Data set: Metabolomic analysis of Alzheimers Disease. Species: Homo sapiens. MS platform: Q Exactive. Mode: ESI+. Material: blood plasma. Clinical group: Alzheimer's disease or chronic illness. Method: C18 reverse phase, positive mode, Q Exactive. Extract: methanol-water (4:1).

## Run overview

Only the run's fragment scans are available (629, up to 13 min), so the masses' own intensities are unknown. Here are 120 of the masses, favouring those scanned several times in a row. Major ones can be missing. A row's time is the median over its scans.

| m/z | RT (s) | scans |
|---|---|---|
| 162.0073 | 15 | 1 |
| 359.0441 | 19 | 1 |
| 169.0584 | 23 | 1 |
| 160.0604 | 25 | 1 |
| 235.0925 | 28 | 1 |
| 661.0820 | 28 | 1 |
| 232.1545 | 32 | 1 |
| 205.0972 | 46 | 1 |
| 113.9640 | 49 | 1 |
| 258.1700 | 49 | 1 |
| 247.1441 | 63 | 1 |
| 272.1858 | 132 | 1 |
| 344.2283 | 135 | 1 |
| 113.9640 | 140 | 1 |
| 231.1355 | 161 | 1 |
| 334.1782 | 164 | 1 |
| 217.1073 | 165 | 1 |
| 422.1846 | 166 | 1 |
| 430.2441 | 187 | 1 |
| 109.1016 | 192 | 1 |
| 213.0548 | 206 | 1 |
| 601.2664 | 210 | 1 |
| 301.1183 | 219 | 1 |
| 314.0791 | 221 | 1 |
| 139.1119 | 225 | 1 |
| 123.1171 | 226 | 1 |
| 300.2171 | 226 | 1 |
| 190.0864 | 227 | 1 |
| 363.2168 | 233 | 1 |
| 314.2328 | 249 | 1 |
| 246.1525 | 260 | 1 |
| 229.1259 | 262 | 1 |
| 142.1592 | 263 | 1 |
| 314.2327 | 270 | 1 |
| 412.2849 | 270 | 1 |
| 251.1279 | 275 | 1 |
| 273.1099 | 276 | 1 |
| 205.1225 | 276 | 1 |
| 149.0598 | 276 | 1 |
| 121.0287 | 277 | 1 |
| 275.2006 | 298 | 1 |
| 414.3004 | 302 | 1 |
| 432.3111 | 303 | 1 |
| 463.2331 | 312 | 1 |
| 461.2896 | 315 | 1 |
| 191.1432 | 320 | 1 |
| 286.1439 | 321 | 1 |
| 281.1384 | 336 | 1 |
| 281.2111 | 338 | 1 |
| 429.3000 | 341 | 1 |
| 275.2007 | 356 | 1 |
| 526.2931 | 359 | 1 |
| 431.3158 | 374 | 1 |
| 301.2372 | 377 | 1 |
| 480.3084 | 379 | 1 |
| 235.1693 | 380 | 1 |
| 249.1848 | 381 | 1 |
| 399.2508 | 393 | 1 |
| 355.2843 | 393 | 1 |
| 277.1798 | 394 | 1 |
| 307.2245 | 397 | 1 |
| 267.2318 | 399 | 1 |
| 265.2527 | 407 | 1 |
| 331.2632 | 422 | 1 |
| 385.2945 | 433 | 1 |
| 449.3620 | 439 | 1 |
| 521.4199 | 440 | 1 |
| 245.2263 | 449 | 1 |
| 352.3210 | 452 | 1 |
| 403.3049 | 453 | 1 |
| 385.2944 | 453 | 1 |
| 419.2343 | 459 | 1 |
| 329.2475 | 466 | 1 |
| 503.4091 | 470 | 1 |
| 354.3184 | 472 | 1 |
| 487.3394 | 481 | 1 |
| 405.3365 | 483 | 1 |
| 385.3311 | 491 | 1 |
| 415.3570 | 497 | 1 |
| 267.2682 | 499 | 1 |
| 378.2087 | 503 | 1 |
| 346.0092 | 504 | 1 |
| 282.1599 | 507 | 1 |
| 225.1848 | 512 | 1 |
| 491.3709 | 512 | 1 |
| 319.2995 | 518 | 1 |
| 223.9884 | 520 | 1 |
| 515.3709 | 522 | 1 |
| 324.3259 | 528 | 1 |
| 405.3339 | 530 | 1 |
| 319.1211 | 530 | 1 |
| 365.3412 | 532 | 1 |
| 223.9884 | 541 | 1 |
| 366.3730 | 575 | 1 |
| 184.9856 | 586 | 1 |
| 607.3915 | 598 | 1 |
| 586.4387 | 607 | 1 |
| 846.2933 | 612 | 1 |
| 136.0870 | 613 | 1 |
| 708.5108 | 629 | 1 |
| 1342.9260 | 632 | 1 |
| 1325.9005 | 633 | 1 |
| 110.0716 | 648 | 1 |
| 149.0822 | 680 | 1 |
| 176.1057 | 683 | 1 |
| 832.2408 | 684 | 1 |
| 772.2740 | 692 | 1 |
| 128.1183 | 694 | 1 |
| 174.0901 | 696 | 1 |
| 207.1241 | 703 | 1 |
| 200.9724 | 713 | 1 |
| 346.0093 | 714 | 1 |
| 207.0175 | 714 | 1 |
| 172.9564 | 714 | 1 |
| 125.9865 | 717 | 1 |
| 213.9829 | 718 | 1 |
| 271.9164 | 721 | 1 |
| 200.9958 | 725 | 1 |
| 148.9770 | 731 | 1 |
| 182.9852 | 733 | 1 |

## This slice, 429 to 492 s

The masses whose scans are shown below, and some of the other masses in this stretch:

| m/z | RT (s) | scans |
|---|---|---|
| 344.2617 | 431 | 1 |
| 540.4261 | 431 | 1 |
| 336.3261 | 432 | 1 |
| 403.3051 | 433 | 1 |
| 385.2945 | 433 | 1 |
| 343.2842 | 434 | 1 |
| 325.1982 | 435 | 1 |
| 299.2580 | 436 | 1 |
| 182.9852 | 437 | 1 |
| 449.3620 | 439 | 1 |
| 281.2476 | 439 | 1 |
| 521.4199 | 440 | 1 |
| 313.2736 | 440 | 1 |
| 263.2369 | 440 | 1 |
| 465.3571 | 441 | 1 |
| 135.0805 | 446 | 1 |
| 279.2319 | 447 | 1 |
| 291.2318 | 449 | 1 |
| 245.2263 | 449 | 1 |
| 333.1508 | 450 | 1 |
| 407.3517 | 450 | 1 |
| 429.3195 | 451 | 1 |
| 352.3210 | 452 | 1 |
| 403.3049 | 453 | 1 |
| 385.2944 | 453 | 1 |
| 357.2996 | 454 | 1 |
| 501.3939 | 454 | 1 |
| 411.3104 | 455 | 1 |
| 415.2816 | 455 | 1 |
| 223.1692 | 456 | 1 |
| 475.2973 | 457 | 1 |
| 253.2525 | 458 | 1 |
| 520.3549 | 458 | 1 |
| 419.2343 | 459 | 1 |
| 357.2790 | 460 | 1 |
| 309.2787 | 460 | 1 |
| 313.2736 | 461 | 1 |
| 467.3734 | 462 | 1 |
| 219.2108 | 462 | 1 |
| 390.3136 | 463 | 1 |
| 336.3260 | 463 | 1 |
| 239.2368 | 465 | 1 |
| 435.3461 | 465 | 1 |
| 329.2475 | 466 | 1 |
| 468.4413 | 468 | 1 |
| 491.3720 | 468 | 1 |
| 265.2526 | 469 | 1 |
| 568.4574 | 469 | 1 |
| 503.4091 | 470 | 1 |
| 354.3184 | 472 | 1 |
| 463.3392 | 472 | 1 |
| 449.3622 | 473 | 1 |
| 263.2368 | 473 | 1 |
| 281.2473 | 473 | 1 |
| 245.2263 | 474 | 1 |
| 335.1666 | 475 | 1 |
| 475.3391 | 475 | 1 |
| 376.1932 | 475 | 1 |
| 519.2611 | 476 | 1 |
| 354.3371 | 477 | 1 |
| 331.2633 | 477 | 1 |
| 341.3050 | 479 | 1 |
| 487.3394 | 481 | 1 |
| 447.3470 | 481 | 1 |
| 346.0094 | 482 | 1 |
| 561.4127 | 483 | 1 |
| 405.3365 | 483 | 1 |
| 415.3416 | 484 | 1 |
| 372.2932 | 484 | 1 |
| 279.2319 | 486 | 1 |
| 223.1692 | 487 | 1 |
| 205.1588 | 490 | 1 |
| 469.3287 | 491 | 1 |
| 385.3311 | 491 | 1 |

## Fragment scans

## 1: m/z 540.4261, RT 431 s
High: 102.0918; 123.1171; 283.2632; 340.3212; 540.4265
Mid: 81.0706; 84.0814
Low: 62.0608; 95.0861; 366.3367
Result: Ion formula C31H58NO6+; adduct and structure open.
Fragment ions: 81.0706 C6H9+; 84.0814 C5H10N+; 102.0918 C5H12NO+; 123.1171 C9H15+; 283.2632 C18H35O2+; 340.3212 C21H42NO2+; 540.4265 C31H58NO6+ precursor

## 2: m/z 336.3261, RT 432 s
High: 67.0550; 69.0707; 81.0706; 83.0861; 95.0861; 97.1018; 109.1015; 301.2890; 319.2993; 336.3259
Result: C22H42NO+; most likely C22H41NO as [M+H]+. No structure assigned.
Fragment ions: 67.0550 C5H7+; 69.0707 C5H9+; 81.0706 C6H9+; 83.0861 C6H11+; 95.0861 C7H11+; 97.1018 C7H13+; 109.1015 C8H13+; 336.3259 C22H42NO+ precursor

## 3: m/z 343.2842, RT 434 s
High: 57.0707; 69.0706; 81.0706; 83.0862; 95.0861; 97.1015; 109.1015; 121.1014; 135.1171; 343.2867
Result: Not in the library, but it fragments like 16-hydroxypalmitic acid (O=C(O)CCCCCCCCCCCCCCCO) offset by +70.0419 = +C4H6O. 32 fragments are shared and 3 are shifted. So [M+H]+ of C20H38O4. The link is tentative.
Fragment ions: 57.0707 C4H9+; 69.0706 C5H9+; 81.0706 C6H9+; 83.0862 C6H11+; 95.0861 C7H11+; 97.1015 C7H13+; 109.1015 C8H13+; 121.1014 C9H13+; 135.1171 C10H15+; 343.2867 C20H39O4+ precursor

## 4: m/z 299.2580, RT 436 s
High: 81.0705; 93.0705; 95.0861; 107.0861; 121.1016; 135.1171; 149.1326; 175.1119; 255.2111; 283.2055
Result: Best ion formula, uncertain: C18H35O3+.
Fragment ions: 81.0705 C6H9+; 93.0705 C7H9+; 95.0861 C7H11+; 107.0861 C8H11+; 121.1016 C9H13+; 135.1171 C10H15+; 149.1326 C11H17+

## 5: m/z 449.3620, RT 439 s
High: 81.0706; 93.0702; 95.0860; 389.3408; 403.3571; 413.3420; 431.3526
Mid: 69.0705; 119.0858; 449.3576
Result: Ion formula C28H49O4+; adduct and structure open.
Chance of each structure for C28H48O4 [M+H]+: Typhasterol, CC(C)C(C)C(O)C(O)C(C)C1CCC2C3CC(=O)C4CC(O)CCC4(C)C3CCC12C, p=12%; 9-dodecanoyloxyhexadeca-7,10,13-trienoic acid, CCC=CCC=CC(C=CCCCCCC(=O)O)OC(=O)CCCCCCCCCCC, p=4%; other, p=84%
Fragment ions: 69.0705 C5H9+; 81.0706 C6H9+; 93.0702 C7H9+; 95.0860 C7H11+; 119.0858 C9H11+; 413.3420 C28H45O2+; 431.3526 C28H47O3+

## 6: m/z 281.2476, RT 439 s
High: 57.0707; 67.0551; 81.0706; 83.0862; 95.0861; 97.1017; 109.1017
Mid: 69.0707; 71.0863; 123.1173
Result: Ion formula C18H33O2+; adduct and structure open.
Fragment ions: 57.0707 C4H9+; 67.0551 C5H7+; 69.0707 C5H9+; 71.0863 C5H11+; 81.0706 C6H9+; 83.0862 C6H11+; 95.0861 C7H11+; 97.1017 C7H13+; 109.1017 C8H13+; 123.1173 C9H15+

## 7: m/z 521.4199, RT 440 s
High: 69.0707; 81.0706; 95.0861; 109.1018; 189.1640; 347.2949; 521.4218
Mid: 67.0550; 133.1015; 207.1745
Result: C32H57O5+; most likely C32H56O5 as [M+H]+. No structure assigned.
Fragment ions: 67.0550 C5H7+; 69.0707 C5H9+; 81.0706 C6H9+; 95.0861 C7H11+; 109.1018 C8H13+; 133.1015 C10H13+; 189.1640 C14H21+; 207.1745 C14H23O+; 347.2949 C23H39O2+; 521.4218 C32H57O5+ precursor

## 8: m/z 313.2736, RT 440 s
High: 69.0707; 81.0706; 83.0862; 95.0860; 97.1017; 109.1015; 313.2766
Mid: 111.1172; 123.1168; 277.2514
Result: C19H37O3+; most likely C19H36O3 as [M+H]+. No structure assigned.
Fragment ions: 69.0707 C5H9+; 81.0706 C6H9+; 83.0862 C6H11+; 95.0860 C7H11+; 97.1017 C7H13+; 109.1015 C8H13+; 111.1172 C8H15+; 123.1168 C9H15+; 313.2766 C19H37O3+ precursor

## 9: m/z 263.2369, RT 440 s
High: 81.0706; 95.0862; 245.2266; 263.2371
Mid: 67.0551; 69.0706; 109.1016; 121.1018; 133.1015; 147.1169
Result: Ion formula C18H31O+; adduct and structure open.
Fragment ions: 67.0551 C5H7+; 69.0706 C5H9+; 81.0706 C6H9+; 95.0862 C7H11+; 109.1016 C8H13+; 121.1018 C9H13+; 133.1015 C10H13+; 147.1169 C11H15+; 245.2266 C18H29+; 263.2371 C18H31O+ precursor

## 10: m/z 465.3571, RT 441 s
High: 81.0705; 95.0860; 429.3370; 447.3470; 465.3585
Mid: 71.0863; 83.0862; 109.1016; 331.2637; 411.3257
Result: Ion formula C28H49O5+; adduct and structure open.
Fragment ions: 71.0863 C5H11+; 81.0705 C6H9+; 83.0862 C6H11+; 95.0860 C7H11+; 109.1016 C8H13+; 331.2637 C22H35O2+; 429.3370 C28H45O3+; 447.3470 C28H47O4+; 465.3585 C28H49O5+ precursor

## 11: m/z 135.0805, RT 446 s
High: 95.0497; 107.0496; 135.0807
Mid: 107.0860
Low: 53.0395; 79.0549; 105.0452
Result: Ion formula C9H11O+; adduct and structure open. Likely class: Phenol ethers.
Fragment ions: 95.0497 C6H7O+; 107.0496 C7H7O+; 107.0860 C8H11+; 135.0807 C9H11O+ precursor

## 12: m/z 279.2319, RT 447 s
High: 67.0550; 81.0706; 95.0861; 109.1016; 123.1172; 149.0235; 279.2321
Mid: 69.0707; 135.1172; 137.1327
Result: Ion formula C18H31O2+; adduct and structure open. Likely class: Fatty Acyls.
Fragment ions: 67.0550 C5H7+; 69.0707 C5H9+; 81.0706 C6H9+; 95.0861 C7H11+; 109.1016 C8H13+; 123.1172 C9H15+; 135.1172 C10H15+; 137.1327 C10H17+; 279.2321 C18H31O2+ precursor

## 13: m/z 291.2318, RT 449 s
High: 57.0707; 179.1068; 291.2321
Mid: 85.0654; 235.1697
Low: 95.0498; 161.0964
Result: Ion formula C19H31O2+; adduct and structure open.
Fragment ions: 57.0707 C4H9+; 85.0654 C5H9O+; 179.1068 C11H15O2+; 235.1697 C15H23O2+; 291.2321 C19H31O2+ precursor

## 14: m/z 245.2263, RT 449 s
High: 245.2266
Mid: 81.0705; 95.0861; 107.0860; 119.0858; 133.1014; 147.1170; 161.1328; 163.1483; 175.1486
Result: Ion formula C18H29+; adduct and structure open.
Fragment ions: 81.0705 C6H9+; 95.0861 C7H11+; 107.0860 C8H11+; 119.0858 C9H11+; 133.1014 C10H13+; 147.1170 C11H15+; 161.1328 C12H17+; 163.1483 C12H19+; 175.1486 C13H19+; 245.2266 C18H29+ precursor

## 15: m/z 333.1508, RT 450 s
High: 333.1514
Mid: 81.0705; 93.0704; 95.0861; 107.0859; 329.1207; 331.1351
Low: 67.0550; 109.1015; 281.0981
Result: Small ions: 109.1015 C8H13+, 107.0859 C8H11+, 95.0861 C7H11+, 93.0704 C7H9+, 81.0705 C6H9+, 67.0550 C5H7+. No formula scored well. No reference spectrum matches.

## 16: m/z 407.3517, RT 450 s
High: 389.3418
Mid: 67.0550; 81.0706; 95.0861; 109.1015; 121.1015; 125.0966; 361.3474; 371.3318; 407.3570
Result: Ion formula C26H47O3+; adduct and structure open.
Fragment ions: 67.0550 C5H7+; 81.0706 C6H9+; 95.0861 C7H11+; 109.1015 C8H13+; 121.1015 C9H13+; 125.0966 C8H13O+; 361.3474 C25H45O+; 371.3318 C26H43O+; 389.3418 C26H45O2+; 407.3570 C26H47O3+ precursor

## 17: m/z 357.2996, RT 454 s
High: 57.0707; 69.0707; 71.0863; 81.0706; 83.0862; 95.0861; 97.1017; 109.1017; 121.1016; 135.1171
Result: [M+H]+ of MG 18:1, C21H40O4.
Fragment ions: 57.0707 C4H9+; 69.0707 C5H9+; 71.0863 C5H11+; 81.0706 C6H9+; 83.0862 C6H11+; 95.0861 C7H11+; 97.1017 C7H13+; 109.1017 C8H13+; 121.1016 C9H13+; 135.1171 C10H15+

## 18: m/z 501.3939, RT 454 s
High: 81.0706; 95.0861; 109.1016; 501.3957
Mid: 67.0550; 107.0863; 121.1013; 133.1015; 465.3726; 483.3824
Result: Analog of Dipterocarpol (CC(C)=CCCC(C)(O)C1CCC2(C)C1CCC1C3(C)CCC(=O)C(C)(C)C3CCC12C); mass difference +58.0055, +C2H2O2. (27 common, 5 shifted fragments) That gives C32H52O4 ([M+H]+). The link is tentative.
Fragment ions: 67.0550 C5H7+; 81.0706 C6H9+; 95.0861 C7H11+; 107.0863 C8H11+; 109.1016 C8H13+; 121.1013 C9H13+; 133.1015 C10H13+; 501.3957 C32H53O4+ precursor

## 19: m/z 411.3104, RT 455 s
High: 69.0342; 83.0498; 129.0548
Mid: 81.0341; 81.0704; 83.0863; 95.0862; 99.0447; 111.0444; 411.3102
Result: [M+H-H2O]+ of C24H44O6; a weak lead is Sorbitan monooleate, CCCCCCCCC=CCCCCCCCC(=O)OCC(O)C1OCC(O)C1O or something close to it.
Chance of each structure: Sorbitan monooleate, CCCCCCCCC=CCCCCCCCC(=O)OCC(O)C1OCC(O)C1O as [M+H-H2O]+, p=42%; CCCCCCCCC=CCCCCCCCC(=O)OC1COC2C(O)COC12 as [M+H]+, p=22%; CCCCCCCCC=CCCCCCCCC(=O)OC(CO)C1OCC(O)C1O as [M+H-H2O]+, p=5%; other, p=31%
Fragment ions: 69.0342 C4H5O+; 81.0341 C5H5O+; 81.0704 C6H9+; 83.0498 C5H7O+; 83.0863 C6H11+; 95.0862 C7H11+; 99.0447 C5H7O2+; 111.0444 C6H7O2+; 129.0548 C6H9O3+; 411.3102 C24H43O5+ precursor

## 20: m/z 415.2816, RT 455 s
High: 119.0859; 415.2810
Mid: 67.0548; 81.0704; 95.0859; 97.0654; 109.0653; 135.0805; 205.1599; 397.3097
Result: C24H40NaO4+; most likely C24H40O4 as [M+Na]+. No structure assigned.
Chance of each structure for C24H40O4 [M+Na]+: Deoxycholic acid, CC(CCC(=O)O)C1CCC2C3CCC4CC(O)CCC4(C)C3CC(O)C12C, p=48%; CCCCCC=CCC=CCC=CCC=CCCCC(=O)OCCOCCO (in silico), p=3%; other, p=49%
Fragment ions: 67.0548 C5H7+; 81.0704 C6H9+; 95.0859 C7H11+; 97.0654 C6H9O+; 109.0653 C7H9O+; 119.0859 C9H11+; 135.0805 C9H11O+; 205.1599 C14H21O+; 415.2810 C24H40NaO4+ precursor

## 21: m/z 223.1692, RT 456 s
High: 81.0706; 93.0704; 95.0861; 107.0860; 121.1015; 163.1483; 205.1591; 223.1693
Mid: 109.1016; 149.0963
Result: Ion formula C14H23O2+; adduct and structure open.
Fragment ions: 81.0706 C6H9+; 93.0704 C7H9+; 95.0861 C7H11+; 107.0860 C8H11+; 109.1016 C8H13+; 121.1015 C9H13+; 149.0963 C10H13O+; 163.1483 C12H19+; 205.1591 C14H21O+; 223.1693 C14H23O2+ precursor

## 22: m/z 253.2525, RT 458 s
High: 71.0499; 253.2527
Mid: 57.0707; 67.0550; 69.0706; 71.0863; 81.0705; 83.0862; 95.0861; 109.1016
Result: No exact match. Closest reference: stearic acid, CCCCCCCCCCCCCCCCCC(=O)O ([M+H-H2O]+ 267.2682), shifted by -14.0157 (-CH2). (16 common, 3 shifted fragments) Ion formula C17H33O+.
Fragment ions: 57.0707 C4H9+; 67.0550 C5H7+; 69.0706 C5H9+; 71.0499 C4H7O+; 71.0863 C5H11+; 81.0705 C6H9+; 83.0862 C6H11+; 95.0861 C7H11+; 109.1016 C8H13+; 253.2527 C17H33O+ precursor

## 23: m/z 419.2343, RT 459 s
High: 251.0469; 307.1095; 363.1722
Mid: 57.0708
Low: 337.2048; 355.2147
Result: Ion formula C24H36O4P+; adduct and structure open. Likely class: Organic phosphoric acids and derivatives. May be an in-source fragment.
Fragment ions: 57.0708 C4H9+; 251.0469 C12H12O4P+; 307.1095 C16H20O4P+; 363.1722 C20H28O4P+

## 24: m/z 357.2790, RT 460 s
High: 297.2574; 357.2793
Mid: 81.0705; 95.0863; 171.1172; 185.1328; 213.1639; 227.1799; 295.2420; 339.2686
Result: Ion formula C24H37O2+; adduct and structure open.
Chance of each structure for C24H36O2 [M+H]+: CC(=O)OC1CCC2(C)C(CCC3C2CCC24C=CCCC2CCC34)C1, p=6%; other, p=94%
Fragment ions: 81.0705 C6H9+; 95.0863 C7H11+; 171.1172 C13H15+; 185.1328 C14H17+; 213.1639 C16H21+; 227.1799 C17H23+; 339.2686 C24H35O+; 357.2793 C24H37O2+ precursor

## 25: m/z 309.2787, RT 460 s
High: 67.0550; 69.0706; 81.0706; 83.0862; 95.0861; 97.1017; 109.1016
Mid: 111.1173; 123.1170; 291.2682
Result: Ion formula C20H37O2+; adduct and structure open. Likely class: Fatty Acyls.
Fragment ions: 67.0550 C5H7+; 69.0706 C5H9+; 81.0706 C6H9+; 83.0862 C6H11+; 95.0861 C7H11+; 97.1017 C7H13+; 109.1016 C8H13+; 111.1173 C8H15+; 123.1170 C9H15+

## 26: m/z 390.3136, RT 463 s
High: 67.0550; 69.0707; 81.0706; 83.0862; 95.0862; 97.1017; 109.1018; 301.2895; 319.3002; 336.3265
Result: Small ions: 109.1018 C8H13+, 97.1017 C7H13+, 95.0862 C7H11+, 83.0862 C6H11+, 81.0706 C6H9+, 67.0550 C5H7+. No formula scored well. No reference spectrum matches.

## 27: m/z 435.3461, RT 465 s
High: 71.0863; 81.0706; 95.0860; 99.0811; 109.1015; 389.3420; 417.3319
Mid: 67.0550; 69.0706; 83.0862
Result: Best ion formula, uncertain: C27H47O4+.
Fragment ions: 67.0550 C5H7+; 69.0706 C5H9+; 71.0863 C5H11+; 81.0706 C6H9+; 83.0862 C6H11+; 95.0860 C7H11+; 99.0811 C6H11O+; 109.1015 C8H13+; 389.3420 C26H45O2+

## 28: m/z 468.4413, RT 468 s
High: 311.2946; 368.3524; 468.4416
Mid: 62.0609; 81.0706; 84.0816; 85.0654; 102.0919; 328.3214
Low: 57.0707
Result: [M+H]+ of C29H57NO3; probably CCCCCCCCCCCCCCCCCC(=O)OCCN1C(C)(C)CC(O)CC1(C)C or a near isomer.
Fragment ions: 57.0707 C4H9+; 62.0609 C2H8NO+; 81.0706 C6H9+; 84.0816 C5H10N+; 85.0654 C5H9O+; 102.0919 C5H12NO+; 311.2946 C20H39O2+; 328.3214 C20H42NO2+; 368.3524 C23H46NO2+; 468.4416 C29H58NO3+ precursor

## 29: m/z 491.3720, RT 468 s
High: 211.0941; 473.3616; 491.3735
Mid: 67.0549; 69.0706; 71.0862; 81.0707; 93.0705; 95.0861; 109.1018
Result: Small ions: 109.1018 C8H13+, 95.0861 C7H11+, 93.0705 C7H9+, 81.0707 C6H9+, 71.0862 C5H11+, 69.0706 C5H9+, 67.0549 C5H7+. No formula scored well. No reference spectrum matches.

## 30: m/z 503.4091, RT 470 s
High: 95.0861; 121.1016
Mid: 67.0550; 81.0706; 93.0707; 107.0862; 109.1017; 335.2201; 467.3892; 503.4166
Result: Tentative formulas, best first: C32H55O4+, score 0.89. The first would be C32H54O4 as [M+H]+. Under C32H55O4+: fragments: 467.3892 C32H51O2+, 121.1016 C9H13+, 109.1017 C8H13+, 107.0862 C8H11+, 95.0861 C7H11+, 93.0707 C7H9+, 81.0706 C6H9+, 67.0550 C5H7+. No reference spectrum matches.

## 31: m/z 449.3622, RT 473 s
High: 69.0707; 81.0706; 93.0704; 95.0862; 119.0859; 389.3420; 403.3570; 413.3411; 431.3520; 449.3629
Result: Ion formula C28H49O4+; adduct and structure open.
Fragment ions: 69.0707 C5H9+; 81.0706 C6H9+; 93.0704 C7H9+; 95.0862 C7H11+; 119.0859 C9H11+; 389.3420 C26H45O2+; 449.3629 C28H49O4+ precursor

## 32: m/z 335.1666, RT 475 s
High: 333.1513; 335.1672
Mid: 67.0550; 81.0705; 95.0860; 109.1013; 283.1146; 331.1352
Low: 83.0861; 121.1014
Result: Reads as iron adduct ion (FeC18H31O2+).

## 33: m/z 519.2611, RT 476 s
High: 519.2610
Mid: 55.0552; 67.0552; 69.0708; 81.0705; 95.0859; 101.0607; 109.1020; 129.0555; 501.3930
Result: Small ions: 129.0555 C6H9O3+, 109.1020 C8H13+, 95.0859 C7H11+, 81.0705 C6H9+. No formula scored well. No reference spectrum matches.

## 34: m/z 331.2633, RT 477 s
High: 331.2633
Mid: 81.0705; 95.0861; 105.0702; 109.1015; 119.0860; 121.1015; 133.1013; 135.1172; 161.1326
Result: Tentatively the lipid FA 22:4;O (C22H36O3, [M+H-H2O]+).
Fragment ions: 81.0705 C6H9+; 95.0861 C7H11+; 105.0702 C8H9+; 109.1015 C8H13+; 119.0860 C9H11+; 121.1015 C9H13+; 133.1013 C10H13+; 135.1172 C10H15+; 161.1326 C12H17+; 331.2633 C22H35O2+ precursor

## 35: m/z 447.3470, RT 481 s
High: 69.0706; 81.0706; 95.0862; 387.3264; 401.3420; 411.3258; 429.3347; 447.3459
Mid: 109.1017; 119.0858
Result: Ion formula C28H47O4+; adduct and structure open.
Fragment ions: 69.0706 C5H9+; 81.0706 C6H9+; 95.0862 C7H11+; 109.1017 C8H13+; 119.0858 C9H11+; 387.3264 C26H43O2+; 401.3420 C27H45O2+; 447.3459 C28H47O4+ precursor

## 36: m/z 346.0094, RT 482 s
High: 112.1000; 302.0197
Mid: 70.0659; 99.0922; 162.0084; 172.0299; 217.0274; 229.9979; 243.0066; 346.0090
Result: Precursor loses CO2 to 302.0197. Small ions: 99.0922 C5H11N2+, 70.0659 C4H8N+. Commonly read as 70.0659 (proline immonium), though other structures fit. No formula scored well. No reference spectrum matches.

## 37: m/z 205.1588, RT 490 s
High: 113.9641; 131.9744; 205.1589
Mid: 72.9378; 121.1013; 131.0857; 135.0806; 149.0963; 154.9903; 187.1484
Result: Ion formula C14H21O+; adduct and structure open. Some main peaks are unassigned, so the spectrum may be mixed.

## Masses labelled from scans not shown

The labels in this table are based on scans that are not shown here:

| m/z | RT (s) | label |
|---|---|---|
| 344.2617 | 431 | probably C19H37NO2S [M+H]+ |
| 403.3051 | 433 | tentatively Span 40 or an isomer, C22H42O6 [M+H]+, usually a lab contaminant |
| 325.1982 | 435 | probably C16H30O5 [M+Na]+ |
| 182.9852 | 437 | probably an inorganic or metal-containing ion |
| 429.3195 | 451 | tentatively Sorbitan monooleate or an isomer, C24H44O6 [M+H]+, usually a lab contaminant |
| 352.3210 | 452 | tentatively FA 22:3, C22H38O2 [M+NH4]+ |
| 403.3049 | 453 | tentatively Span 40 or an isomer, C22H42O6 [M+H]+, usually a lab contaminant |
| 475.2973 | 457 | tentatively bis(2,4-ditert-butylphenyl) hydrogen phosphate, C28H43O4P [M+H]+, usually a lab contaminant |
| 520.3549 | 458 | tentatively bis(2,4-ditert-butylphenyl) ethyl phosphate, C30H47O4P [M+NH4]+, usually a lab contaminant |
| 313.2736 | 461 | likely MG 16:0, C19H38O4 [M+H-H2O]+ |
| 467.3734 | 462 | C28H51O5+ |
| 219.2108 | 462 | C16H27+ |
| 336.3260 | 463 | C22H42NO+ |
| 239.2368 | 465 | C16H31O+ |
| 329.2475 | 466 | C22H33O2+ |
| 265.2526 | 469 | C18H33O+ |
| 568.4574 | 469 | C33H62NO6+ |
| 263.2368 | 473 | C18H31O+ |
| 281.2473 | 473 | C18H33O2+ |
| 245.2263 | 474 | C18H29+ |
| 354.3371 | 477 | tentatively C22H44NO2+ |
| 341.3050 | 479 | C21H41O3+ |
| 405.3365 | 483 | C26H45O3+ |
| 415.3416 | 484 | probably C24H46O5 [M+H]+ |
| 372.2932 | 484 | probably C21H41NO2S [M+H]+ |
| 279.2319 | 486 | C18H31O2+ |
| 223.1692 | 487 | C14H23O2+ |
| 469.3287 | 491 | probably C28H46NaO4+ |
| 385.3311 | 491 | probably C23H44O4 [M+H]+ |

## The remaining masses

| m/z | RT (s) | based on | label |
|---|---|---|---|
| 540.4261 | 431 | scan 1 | C31H58NO6+ |
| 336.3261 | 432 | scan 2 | probably C22H41NO [M+H]+ |
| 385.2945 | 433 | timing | probably [M+H-H2O]+ of the molecule that gives 403.3051 (tentatively Span 40 or an isomer), usually a lab contaminant |
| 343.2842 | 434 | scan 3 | probably C20H38O4 [M+H]+ |
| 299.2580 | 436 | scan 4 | tentatively C18H35O3+ |
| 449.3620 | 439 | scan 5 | C28H49O4+ |
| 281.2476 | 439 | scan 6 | C18H33O2+ |
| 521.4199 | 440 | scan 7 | probably C32H56O5 [M+H]+ |
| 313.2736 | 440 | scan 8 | probably C19H36O3 [M+H]+ |
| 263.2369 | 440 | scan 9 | C18H31O+ |
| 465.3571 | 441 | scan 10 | C28H49O5+ |
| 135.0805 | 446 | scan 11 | C9H11O+ |
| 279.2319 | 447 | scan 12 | C18H31O2+ |
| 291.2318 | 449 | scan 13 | C19H31O2+ |
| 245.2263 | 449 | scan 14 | C18H29+ |
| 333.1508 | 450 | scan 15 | unknown |
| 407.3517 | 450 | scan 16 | C26H47O3+ |
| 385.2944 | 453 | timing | probably [M+H-H2O]+ of the molecule that gives 403.3049 (tentatively Span 40 or an isomer), usually a lab contaminant |
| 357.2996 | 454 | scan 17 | MG 18:1, C21H40O4 [M+H]+ |
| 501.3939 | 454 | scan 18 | probably C32H52O4 [M+H]+ |
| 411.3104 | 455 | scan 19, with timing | probably [M+H-H2O]+ of the molecule that gives 429.3195 (tentatively Sorbitan monooleate or an isomer), usually a lab contaminant |
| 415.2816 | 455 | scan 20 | probably C24H40O4 [M+Na]+ |
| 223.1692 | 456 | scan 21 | C14H23O2+ |
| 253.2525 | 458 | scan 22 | C17H33O+ |
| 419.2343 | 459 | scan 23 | C24H36O4P+ |
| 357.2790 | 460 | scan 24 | C24H37O2+ |
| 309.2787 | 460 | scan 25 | C20H37O2+ |
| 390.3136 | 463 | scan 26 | unknown |
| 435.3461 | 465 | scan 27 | tentatively C27H47O4+ |
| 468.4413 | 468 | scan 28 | likely CCCCCCCCCCCCCCCCCC(=O)OCCN1C(C)(C)CC(O)CC1(C)C or an isomer, C29H57NO3 [M+H]+, usually a lab contaminant |
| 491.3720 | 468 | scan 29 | unknown |
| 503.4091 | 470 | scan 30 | unknown |
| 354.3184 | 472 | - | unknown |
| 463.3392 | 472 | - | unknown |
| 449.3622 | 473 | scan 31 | C28H49O4+ |
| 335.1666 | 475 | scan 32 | probably an iron adduct ion |
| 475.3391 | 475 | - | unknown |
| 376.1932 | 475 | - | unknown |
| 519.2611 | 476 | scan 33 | unknown |
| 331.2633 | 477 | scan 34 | tentatively FA 22:4;O, C22H36O3 [M+H-H2O]+ |
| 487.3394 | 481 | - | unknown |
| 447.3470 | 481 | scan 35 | C28H47O4+ |
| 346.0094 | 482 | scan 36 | unknown |
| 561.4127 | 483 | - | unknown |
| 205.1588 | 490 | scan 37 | probably C14H21O+ (the spectrum may be mixed) |

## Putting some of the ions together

- At 433 s, 2 masses probably come from one molecule, tentatively Span 40 or an isomer (C22H42O6), usually a lab contaminant: 403.3051 [M+H]+ and 385.2945 [M+H-H2O]+.
- At 451 s, 2 masses probably come from one molecule, tentatively Sorbitan monooleate or an isomer (C24H44O6), usually a lab contaminant: 429.3195 [M+H]+ and 411.3104 [M+H-H2O]+.
- At 453 s, 2 masses probably come from one molecule, tentatively Span 40 or an isomer (C22H42O6), usually a lab contaminant: 403.3049 [M+H]+ and 385.2944 [M+H-H2O]+.